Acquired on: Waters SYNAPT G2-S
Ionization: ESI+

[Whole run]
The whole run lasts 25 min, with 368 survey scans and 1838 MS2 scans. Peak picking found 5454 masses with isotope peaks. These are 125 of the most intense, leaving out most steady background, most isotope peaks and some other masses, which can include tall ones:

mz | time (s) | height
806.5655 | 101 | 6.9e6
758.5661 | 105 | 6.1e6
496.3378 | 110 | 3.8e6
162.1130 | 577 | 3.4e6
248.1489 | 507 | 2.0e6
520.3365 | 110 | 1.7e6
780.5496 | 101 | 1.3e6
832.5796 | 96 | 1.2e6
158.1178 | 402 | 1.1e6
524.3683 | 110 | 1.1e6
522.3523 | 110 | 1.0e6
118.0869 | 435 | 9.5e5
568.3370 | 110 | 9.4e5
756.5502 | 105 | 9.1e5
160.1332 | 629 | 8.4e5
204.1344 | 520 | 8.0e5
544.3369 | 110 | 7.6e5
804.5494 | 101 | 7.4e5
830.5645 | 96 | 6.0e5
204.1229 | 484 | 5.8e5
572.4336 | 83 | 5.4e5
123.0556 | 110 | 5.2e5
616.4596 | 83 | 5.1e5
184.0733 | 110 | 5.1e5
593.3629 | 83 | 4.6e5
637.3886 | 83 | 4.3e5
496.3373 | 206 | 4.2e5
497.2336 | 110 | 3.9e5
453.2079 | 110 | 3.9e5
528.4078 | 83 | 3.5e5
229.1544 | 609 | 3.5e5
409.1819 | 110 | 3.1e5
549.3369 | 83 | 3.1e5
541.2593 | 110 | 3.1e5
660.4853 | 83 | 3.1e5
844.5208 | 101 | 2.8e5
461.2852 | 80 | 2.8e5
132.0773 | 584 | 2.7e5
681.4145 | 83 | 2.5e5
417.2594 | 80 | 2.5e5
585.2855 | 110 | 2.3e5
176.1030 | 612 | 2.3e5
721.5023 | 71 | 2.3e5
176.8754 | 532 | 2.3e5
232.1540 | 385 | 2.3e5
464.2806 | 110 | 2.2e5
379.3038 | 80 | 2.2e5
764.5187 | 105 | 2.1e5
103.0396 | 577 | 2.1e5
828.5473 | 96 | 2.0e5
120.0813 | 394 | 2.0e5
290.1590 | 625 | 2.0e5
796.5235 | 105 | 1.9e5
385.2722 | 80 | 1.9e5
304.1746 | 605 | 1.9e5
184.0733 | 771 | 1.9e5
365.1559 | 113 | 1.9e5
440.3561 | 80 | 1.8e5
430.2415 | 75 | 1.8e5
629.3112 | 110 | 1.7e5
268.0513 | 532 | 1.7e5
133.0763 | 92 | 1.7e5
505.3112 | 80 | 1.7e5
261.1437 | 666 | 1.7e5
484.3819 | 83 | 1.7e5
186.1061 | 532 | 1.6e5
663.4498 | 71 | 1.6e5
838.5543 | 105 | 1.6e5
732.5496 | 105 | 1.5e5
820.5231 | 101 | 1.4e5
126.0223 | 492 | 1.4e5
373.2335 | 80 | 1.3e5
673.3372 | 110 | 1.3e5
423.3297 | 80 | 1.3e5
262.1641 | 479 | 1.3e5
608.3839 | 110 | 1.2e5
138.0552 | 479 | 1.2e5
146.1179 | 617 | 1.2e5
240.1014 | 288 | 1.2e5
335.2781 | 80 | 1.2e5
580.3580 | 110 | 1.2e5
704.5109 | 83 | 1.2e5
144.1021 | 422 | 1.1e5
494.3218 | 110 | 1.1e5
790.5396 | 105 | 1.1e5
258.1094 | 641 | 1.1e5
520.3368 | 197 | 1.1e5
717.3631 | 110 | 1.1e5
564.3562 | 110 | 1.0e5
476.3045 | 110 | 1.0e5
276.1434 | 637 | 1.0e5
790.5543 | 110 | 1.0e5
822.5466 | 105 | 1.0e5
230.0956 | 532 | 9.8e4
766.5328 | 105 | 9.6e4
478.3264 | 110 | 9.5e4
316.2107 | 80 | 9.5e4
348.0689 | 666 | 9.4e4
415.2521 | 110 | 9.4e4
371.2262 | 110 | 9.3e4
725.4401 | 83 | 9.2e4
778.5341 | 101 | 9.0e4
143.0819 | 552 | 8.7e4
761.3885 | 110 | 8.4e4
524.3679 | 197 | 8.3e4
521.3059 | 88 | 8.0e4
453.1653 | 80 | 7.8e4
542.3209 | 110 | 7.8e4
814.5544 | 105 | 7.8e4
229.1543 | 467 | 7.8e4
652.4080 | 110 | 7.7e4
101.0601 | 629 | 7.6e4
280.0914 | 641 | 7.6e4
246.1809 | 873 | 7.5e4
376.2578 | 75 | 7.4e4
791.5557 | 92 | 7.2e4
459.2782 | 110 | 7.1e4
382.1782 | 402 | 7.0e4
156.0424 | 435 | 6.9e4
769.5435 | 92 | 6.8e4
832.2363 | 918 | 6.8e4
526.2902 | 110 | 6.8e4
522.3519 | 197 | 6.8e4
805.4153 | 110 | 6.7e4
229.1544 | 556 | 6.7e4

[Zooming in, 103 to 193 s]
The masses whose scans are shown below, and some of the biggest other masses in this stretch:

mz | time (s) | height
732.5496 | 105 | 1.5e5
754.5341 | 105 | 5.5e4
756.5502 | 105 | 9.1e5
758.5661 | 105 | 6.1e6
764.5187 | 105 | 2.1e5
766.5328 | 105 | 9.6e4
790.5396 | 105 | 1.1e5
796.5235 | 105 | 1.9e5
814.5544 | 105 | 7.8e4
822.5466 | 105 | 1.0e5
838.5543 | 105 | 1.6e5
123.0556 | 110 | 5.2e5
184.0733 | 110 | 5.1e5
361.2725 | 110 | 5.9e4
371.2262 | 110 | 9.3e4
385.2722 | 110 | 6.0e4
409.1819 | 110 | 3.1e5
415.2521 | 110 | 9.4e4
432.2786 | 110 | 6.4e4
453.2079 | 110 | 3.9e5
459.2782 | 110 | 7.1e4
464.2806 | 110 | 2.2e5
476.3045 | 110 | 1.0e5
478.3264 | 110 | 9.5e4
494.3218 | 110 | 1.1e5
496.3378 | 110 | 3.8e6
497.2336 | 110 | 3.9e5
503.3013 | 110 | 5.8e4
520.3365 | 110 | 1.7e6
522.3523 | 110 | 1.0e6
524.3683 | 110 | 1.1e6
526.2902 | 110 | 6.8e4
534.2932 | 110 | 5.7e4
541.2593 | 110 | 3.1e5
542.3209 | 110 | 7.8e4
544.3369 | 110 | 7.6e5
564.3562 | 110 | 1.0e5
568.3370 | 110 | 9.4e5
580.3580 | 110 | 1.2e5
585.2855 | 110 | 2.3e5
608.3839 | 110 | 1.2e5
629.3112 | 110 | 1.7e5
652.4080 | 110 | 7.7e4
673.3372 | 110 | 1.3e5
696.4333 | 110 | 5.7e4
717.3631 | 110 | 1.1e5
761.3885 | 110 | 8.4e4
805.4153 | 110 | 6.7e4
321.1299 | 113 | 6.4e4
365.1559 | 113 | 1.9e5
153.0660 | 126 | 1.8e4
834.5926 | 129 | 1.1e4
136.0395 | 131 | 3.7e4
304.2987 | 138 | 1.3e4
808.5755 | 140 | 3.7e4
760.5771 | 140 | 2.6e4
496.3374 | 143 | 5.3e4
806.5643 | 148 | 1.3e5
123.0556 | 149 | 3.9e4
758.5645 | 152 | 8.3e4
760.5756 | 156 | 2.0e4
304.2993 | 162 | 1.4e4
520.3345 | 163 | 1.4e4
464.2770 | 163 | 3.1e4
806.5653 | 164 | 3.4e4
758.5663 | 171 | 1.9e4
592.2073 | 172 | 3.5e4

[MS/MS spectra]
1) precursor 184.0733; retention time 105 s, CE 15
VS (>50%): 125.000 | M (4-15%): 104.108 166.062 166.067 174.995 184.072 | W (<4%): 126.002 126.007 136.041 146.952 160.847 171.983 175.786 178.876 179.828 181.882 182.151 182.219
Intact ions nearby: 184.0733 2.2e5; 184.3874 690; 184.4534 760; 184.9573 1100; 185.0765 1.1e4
Tentative composition C5H15NO4P+. A better scan would help confirm this.
Peaks: m/z 104.108 C5H14NO+ (loss of HPO3); m/z 125.000 C2H6O4P+ (loss of C3H9N); m/z 184.072 precursor
Possible structures for C5H14NO4P [M+H]+ (probability): Phosphocholine, C[N+](C)(C)CCOP(=O)([O-])O (17%); none of these (83%)

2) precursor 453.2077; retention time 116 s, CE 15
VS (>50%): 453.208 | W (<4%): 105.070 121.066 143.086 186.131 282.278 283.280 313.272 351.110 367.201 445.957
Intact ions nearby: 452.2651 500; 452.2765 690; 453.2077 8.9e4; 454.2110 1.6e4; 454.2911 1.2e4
Fragments with one fitting formula: 143.086 C11H11+, 121.066 C8H9O+, 105.070 C8H9+. No formula scored well. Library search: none.

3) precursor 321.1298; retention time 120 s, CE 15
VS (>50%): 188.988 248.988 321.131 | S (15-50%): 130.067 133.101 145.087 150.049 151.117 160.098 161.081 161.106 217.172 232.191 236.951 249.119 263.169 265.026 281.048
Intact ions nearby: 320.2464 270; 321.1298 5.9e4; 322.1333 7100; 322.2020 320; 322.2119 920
Fragments with one fitting formula: 160.098 C7H14NO3+, 145.087 C7H13O3+, 133.101 C10H13+. No formula scored well. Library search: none.

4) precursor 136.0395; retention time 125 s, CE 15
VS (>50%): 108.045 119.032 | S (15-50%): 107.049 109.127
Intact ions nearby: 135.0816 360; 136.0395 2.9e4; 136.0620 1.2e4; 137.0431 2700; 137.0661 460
Tentative composition C7H6NO2+. Another ion of the same compound would help confirm this.

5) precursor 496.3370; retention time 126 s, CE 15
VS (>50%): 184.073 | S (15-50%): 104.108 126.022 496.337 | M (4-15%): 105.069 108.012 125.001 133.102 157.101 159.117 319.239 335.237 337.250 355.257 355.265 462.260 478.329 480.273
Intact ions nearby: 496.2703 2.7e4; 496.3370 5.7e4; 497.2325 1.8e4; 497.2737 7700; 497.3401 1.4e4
Fragments are those of a lysophosphatidylcholine. Mass fits LPC 16:0, C24H50NO7P, as [M+H]+.
Peaks: m/z 104.108 C5H14NO+; m/z 125.001 C2H6O4P+; m/z 133.102 C10H13+; m/z 157.101 C12H13+; m/z 159.117 C12H15+; m/z 184.073 C5H15NO4P+; m/z 319.239 C17H36O3P+; m/z 335.237 C17H36O4P+; m/z 337.250 C17H38O4P+; m/z 478.329 C24H49NO6P+ (loss of H2O); m/z 496.337 precursor

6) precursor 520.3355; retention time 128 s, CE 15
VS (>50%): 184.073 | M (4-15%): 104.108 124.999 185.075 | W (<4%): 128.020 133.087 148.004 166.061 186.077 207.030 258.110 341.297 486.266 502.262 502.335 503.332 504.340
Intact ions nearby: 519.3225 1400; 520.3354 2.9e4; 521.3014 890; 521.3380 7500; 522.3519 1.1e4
Lipid: LPC 18:2 (C26H50NO7P, [M+H]+).
Peaks: m/z 104.108 C5H14NO+; m/z 124.999 C2H6O4P+; m/z 184.073 C5H15NO4P+

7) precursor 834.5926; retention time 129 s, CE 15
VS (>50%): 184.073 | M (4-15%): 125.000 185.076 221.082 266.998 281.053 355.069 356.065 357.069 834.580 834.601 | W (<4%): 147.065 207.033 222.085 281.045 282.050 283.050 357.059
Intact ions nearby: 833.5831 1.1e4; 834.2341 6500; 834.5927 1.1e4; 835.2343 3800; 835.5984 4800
Tentatively the lipid PC 40:6 (C48H84NO8P, [M+H]+). The spectrum may be mixed.
Peaks: m/z 125.000 C2H6O4P+; m/z 184.073 C5H15NO4P+; m/z 221.082 C12H13O4+; m/z 834.601 precursor

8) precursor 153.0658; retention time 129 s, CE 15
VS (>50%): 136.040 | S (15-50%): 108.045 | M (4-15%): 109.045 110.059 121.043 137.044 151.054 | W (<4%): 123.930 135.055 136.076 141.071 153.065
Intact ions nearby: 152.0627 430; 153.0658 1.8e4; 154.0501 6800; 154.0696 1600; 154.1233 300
[M+H]+ of C7H8N2O2, probably N1-Methyl-2-pyridone-5-carboxamide, Cn1cc(C(N)=O)ccc1=O.
Peaks: m/z 108.045 C6H6NO+ (loss of CH3NO); m/z 110.059 C6H8NO+ (loss of HNCO); m/z 136.040 C7H6NO2+ (loss of NH3); m/z 153.065 precursor
Possible structures for C7H8N2O2 [M+H]+ (probability): N1-Methyl-2-pyridone-5-carboxamide, Cn1cc(C(N)=O)ccc1=O (84%); none of these (16%)

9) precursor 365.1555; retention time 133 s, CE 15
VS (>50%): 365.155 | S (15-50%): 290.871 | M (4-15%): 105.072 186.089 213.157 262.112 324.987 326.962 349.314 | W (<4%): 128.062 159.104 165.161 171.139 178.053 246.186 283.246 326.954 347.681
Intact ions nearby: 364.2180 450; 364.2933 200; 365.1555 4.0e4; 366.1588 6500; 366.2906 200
Fragments with one fitting formula: 171.139 C10H19O2+. No formula scored well. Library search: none.

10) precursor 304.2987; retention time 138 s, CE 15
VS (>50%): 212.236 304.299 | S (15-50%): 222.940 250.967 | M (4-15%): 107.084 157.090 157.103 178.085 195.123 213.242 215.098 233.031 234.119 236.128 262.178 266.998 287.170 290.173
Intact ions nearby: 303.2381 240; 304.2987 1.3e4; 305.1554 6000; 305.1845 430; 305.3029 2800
Tentative composition C21H38N+.

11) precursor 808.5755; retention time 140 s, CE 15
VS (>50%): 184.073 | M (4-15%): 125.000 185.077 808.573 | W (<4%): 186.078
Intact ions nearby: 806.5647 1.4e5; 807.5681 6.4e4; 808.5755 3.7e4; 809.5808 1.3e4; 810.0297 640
Likely the lipid PC 38:6 (C46H80NO8P, [M+H]+). What was isolated is the M+2 isotope of that ion.

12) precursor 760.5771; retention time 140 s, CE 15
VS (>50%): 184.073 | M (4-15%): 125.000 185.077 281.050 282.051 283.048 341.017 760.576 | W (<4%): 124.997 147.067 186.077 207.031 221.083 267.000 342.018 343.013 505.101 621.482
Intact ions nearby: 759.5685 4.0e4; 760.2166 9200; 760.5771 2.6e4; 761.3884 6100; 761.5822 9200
Ion C42H83NO8P+, likely [M+H]+ of C42H82NO8P; structure open. Likely class: Glycerophospholipids.
Peaks: m/z 125.000 C2H6O4P+; m/z 184.073 C5H15NO4P+

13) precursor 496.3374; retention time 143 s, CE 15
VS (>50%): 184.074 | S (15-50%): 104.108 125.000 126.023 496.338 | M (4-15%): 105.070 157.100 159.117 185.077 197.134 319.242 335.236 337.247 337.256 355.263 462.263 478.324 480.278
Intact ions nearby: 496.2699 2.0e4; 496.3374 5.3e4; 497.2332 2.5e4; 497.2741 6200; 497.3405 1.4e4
Level 3: LPC 16:0 | C24H50NO7P | [M+H]+.
Peaks: m/z 104.108 C5H14NO+; m/z 105.070 C8H9+; m/z 125.000 C2H6O4P+; m/z 159.117 C12H15+; m/z 184.074 C5H15NO4P+; m/z 197.134 C15H17+; m/z 319.242 C17H36O3P+; m/z 335.236 C17H36O4P+; m/z 355.263 C17H40O5P+; m/z 496.338 precursor

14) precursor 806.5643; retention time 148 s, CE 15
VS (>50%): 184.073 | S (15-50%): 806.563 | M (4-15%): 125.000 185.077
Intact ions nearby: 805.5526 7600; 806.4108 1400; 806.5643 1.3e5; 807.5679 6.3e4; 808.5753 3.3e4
Ion C46H81NO8P+, likely [M+H]+ of C46H80NO8P; structure open.
Peaks: m/z 125.000 C2H6O4P+; m/z 184.073 C5H15NO4P+; m/z 806.563 precursor

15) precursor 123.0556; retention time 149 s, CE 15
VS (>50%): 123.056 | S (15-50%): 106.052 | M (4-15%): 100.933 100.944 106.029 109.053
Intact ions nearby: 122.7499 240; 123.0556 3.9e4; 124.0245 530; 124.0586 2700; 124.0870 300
Ion C6H7N2O+, likely [M+H]+ of C6H6N2O; structure open. A better scan would help confirm this.
Peaks: m/z 106.029 C6H4NO+ (loss of NH3); m/z 106.052 C6H6N2+•; m/z 123.056 precursor

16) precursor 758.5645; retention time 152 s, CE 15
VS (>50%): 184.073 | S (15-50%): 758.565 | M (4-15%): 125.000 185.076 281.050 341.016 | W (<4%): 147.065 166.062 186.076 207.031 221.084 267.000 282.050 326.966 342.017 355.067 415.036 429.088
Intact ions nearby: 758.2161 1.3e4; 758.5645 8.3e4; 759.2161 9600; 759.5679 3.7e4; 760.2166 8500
phosphatidylcholine; PC 34:2; C42H80NO8P; [M+H]+.
Peaks: m/z 125.000 C2H6O4P+; m/z 184.073 C5H15NO4P+; m/z 758.565 precursor

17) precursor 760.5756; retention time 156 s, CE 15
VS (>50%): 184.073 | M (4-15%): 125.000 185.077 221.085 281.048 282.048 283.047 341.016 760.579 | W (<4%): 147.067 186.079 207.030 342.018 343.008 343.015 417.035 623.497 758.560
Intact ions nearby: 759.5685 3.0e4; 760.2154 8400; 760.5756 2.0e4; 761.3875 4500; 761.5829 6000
Likely the lipid PC 34:2 (C42H80NO8P, [M+H]+). What was isolated is the M+2 isotope of that ion.

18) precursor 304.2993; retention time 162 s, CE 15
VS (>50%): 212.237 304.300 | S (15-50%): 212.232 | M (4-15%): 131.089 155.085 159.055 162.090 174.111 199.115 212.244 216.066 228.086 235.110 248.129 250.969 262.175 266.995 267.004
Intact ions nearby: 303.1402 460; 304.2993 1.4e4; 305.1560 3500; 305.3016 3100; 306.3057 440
Tentatively Benzododecinium, CCCCCCCCCCCC[N+](C)(C)Cc1ccccc1 or a related isomer (C21H38N, [M]+).

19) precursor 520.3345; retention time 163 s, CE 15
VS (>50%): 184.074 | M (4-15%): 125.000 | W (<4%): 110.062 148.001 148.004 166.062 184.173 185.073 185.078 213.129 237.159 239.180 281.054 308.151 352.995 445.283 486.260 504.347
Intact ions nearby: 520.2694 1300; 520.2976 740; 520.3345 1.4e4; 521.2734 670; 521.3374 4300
Tentatively the lipid LPC 18:2 (C26H50NO7P, [M+H]+).
Peaks: m/z 125.000 C2H6O4P+; m/z 184.074 C5H15NO4P+

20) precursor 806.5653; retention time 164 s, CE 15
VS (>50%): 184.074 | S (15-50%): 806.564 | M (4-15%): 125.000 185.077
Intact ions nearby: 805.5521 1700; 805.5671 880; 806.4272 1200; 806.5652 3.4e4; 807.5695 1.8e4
Likely the lipid PC 38:6 (C46H80NO8P, [M+H]+).
Peaks: m/z 125.000 C2H6O4P+; m/z 184.074 C5H15NO4P+; m/z 806.564 precursor

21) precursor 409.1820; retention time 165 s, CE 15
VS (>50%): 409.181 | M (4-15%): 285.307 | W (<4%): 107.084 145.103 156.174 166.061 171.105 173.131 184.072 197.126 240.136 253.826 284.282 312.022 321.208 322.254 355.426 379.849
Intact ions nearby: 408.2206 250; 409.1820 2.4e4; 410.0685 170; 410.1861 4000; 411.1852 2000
Fragments with one fitting formula: 156.174 C10H22N+. No formula scored well. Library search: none.

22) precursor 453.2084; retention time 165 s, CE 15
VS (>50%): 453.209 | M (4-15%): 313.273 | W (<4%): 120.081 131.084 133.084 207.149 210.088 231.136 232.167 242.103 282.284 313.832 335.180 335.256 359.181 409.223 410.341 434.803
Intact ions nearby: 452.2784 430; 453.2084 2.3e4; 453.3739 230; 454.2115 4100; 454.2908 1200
Neutral losses: CO2 to 409.223. Fragments with one fitting formula: 120.081 C8H10N+. Commonly read as 120.081 (phenylalanine immonium), though other structures fit. No formula scored well. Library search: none.

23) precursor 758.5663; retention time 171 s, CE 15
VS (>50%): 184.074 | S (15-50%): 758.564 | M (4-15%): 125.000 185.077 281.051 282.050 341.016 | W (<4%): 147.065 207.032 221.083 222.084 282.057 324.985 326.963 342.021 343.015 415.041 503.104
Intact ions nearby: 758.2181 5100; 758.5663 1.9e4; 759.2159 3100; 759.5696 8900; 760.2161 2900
PC 34:2, C42H80NO8P, [M+H]+; phosphatidylcholine by its class-specific fragments.
Peaks: m/z 125.000 C2H6O4P+; m/z 184.074 C5H15NO4P+; m/z 758.564 precursor

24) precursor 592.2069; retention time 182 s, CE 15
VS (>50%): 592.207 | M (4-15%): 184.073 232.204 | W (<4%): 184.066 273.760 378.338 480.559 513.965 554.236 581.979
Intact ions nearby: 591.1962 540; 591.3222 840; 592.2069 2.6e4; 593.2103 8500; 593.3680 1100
Formula candidates: C32H35NO8P+, score 0.16. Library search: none.

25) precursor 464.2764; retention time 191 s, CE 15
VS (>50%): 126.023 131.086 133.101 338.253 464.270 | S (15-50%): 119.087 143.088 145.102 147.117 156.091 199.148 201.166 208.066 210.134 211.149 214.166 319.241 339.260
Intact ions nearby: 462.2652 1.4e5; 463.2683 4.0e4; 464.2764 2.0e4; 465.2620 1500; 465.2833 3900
Fragments with one fitting formula: 147.117 C11H15+, 145.102 C11H13+, 133.101 C10H13+, 131.086 C10H11+, 119.087 C9H11+. No formula scored well. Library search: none.

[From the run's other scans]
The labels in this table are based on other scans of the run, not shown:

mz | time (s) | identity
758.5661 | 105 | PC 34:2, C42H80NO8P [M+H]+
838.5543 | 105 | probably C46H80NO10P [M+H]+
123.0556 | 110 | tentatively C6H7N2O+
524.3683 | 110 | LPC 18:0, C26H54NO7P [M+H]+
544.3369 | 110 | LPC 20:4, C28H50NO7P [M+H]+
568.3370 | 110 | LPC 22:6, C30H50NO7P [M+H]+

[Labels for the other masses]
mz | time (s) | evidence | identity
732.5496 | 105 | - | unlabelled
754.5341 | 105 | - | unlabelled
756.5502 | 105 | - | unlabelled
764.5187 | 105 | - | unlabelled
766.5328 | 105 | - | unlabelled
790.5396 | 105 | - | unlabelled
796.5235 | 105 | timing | probably [M+K]+ of the molecule that gives 758.5661 (PC 34:2)
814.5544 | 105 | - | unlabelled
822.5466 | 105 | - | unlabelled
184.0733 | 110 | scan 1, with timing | C5H15NO4P+, probably an in-source fragment of the molecule that gives 520.3365 (LPC 18:2)
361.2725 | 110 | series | likely an ethoxylated polymer, one of a series 44.026 Da apart in neutral mass
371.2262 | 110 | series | likely an ethoxylated polymer, one of a series 44.026 Da apart in neutral mass
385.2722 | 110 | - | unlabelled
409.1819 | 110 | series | likely an ethoxylated polymer, one of a series 44.026 Da apart in neutral mass
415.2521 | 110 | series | likely an ethoxylated polymer, one of a series 44.026 Da apart in neutral mass
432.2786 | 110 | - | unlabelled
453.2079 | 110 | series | likely an ethoxylated polymer, one of a series 44.026 Da apart in neutral mass
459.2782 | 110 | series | likely an ethoxylated polymer, one of a series 44.026 Da apart in neutral mass
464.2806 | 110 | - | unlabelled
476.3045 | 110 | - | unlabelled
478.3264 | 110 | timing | probably [M+H-H2O]+ of the molecule that gives 496.3378 (LPC 16:0)
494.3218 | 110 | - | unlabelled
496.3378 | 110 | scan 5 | LPC 16:0, C24H50NO7P [M+H]+
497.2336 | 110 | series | likely an ethoxylated polymer, one of a series 44.026 Da apart in neutral mass
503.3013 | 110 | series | likely an ethoxylated polymer, one of a series 44.026 Da apart in neutral mass
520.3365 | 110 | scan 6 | LPC 18:2, C26H50NO7P [M+H]+
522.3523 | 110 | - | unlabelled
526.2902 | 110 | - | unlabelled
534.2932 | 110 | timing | probably [M+K]+ of the molecule that gives 496.3378 (LPC 16:0)
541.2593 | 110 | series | likely an ethoxylated polymer, one of a series 44.026 Da apart in neutral mass
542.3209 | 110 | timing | probably [M+Na]+ of the molecule that gives 520.3365 (LPC 18:2)
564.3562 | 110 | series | likely an ethoxylated polymer, one of a series 44.026 Da apart in neutral mass
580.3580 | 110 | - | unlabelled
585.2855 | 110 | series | likely an ethoxylated polymer, one of a series 44.026 Da apart in neutral mass
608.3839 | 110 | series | likely an ethoxylated polymer, one of a series 44.026 Da apart in neutral mass
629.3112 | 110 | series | likely an ethoxylated polymer, one of a series 44.026 Da apart in neutral mass
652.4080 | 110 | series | likely an ethoxylated polymer, one of a series 44.026 Da apart in neutral mass
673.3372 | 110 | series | likely an ethoxylated polymer, one of a series 44.026 Da apart in neutral mass
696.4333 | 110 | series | likely an ethoxylated polymer, one of a series 44.026 Da apart in neutral mass
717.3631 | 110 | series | likely an ethoxylated polymer, one of a series 44.026 Da apart in neutral mass
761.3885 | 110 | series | likely an ethoxylated polymer, one of a series 44.026 Da apart in neutral mass
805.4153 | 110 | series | likely an ethoxylated polymer, one of a series 44.026 Da apart in neutral mass
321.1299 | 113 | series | likely an ethoxylated polymer, one of a series 44.026 Da apart in neutral mass
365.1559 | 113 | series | likely an ethoxylated polymer, one of a series 44.026 Da apart in neutral mass
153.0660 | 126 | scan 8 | likely N1-Methyl-2-pyridone-5-carboxamide, C7H8N2O2 [M+H]+
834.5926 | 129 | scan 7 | tentatively PC 40:6, C48H84NO8P [M+H]+ (the spectrum may be mixed)
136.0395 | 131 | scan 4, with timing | probably [M+H-NH3]+ of the molecule that gives 153.0660 (likely N1-Methyl-2-pyridone-5-carboxamide)
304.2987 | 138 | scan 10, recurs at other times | tentatively C21H38N+ (perhaps background, or a peak's tail)
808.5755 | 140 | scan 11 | perhaps an isotope peak of C46H81NO8P+
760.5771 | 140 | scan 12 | probably C42H82NO8P [M+H]+
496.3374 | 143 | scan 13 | LPC 16:0, C24H50NO7P [M+H]+
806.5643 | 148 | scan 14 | probably C46H80NO8P [M+H]+
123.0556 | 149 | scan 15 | probably C6H6N2O [M+H]+
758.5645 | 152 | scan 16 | PC 34:2, C42H80NO8P [M+H]+
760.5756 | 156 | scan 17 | perhaps an isotope peak of C42H81NO8P+
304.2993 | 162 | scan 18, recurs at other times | tentatively Benzododecinium or an isomer, C21H38N [M]+, usually a lab contaminant (perhaps background, or a peak's tail)
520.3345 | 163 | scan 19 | tentatively LPC 18:2, C26H50NO7P [M+H]+
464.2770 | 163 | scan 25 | unlabelled
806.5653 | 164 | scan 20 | likely PC 38:6, C46H80NO8P [M+H]+
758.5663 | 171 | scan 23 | PC 34:2, C42H80NO8P [M+H]+
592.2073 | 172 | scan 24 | unlabelled

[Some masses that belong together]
- At 105 s, 2 masses probably come from one molecule, PC 34:2 (C42H80NO8P): 758.5661 [M+H]+ and 796.5235 [M+K]+.
- At 110 s, 3 masses probably come from one molecule, LPC 16:0 (C24H50NO7P): 496.3378 [M+H]+, 534.2932 [M+K]+ and 478.3264 [M+H-H2O]+.
- At 110 s, 3 masses probably come from one molecule, LPC 18:2 (C26H50NO7P): 520.3365 [M+H]+, 542.3209 [M+Na]+ and 184.0733 fragment.
- At 126 s, 2 masses probably come from one molecule, likely N1-Methyl-2-pyridone-5-carboxamide (C7H8N2O2): 153.0660 [M+H]+ and 136.0395 [M+H-NH3]+.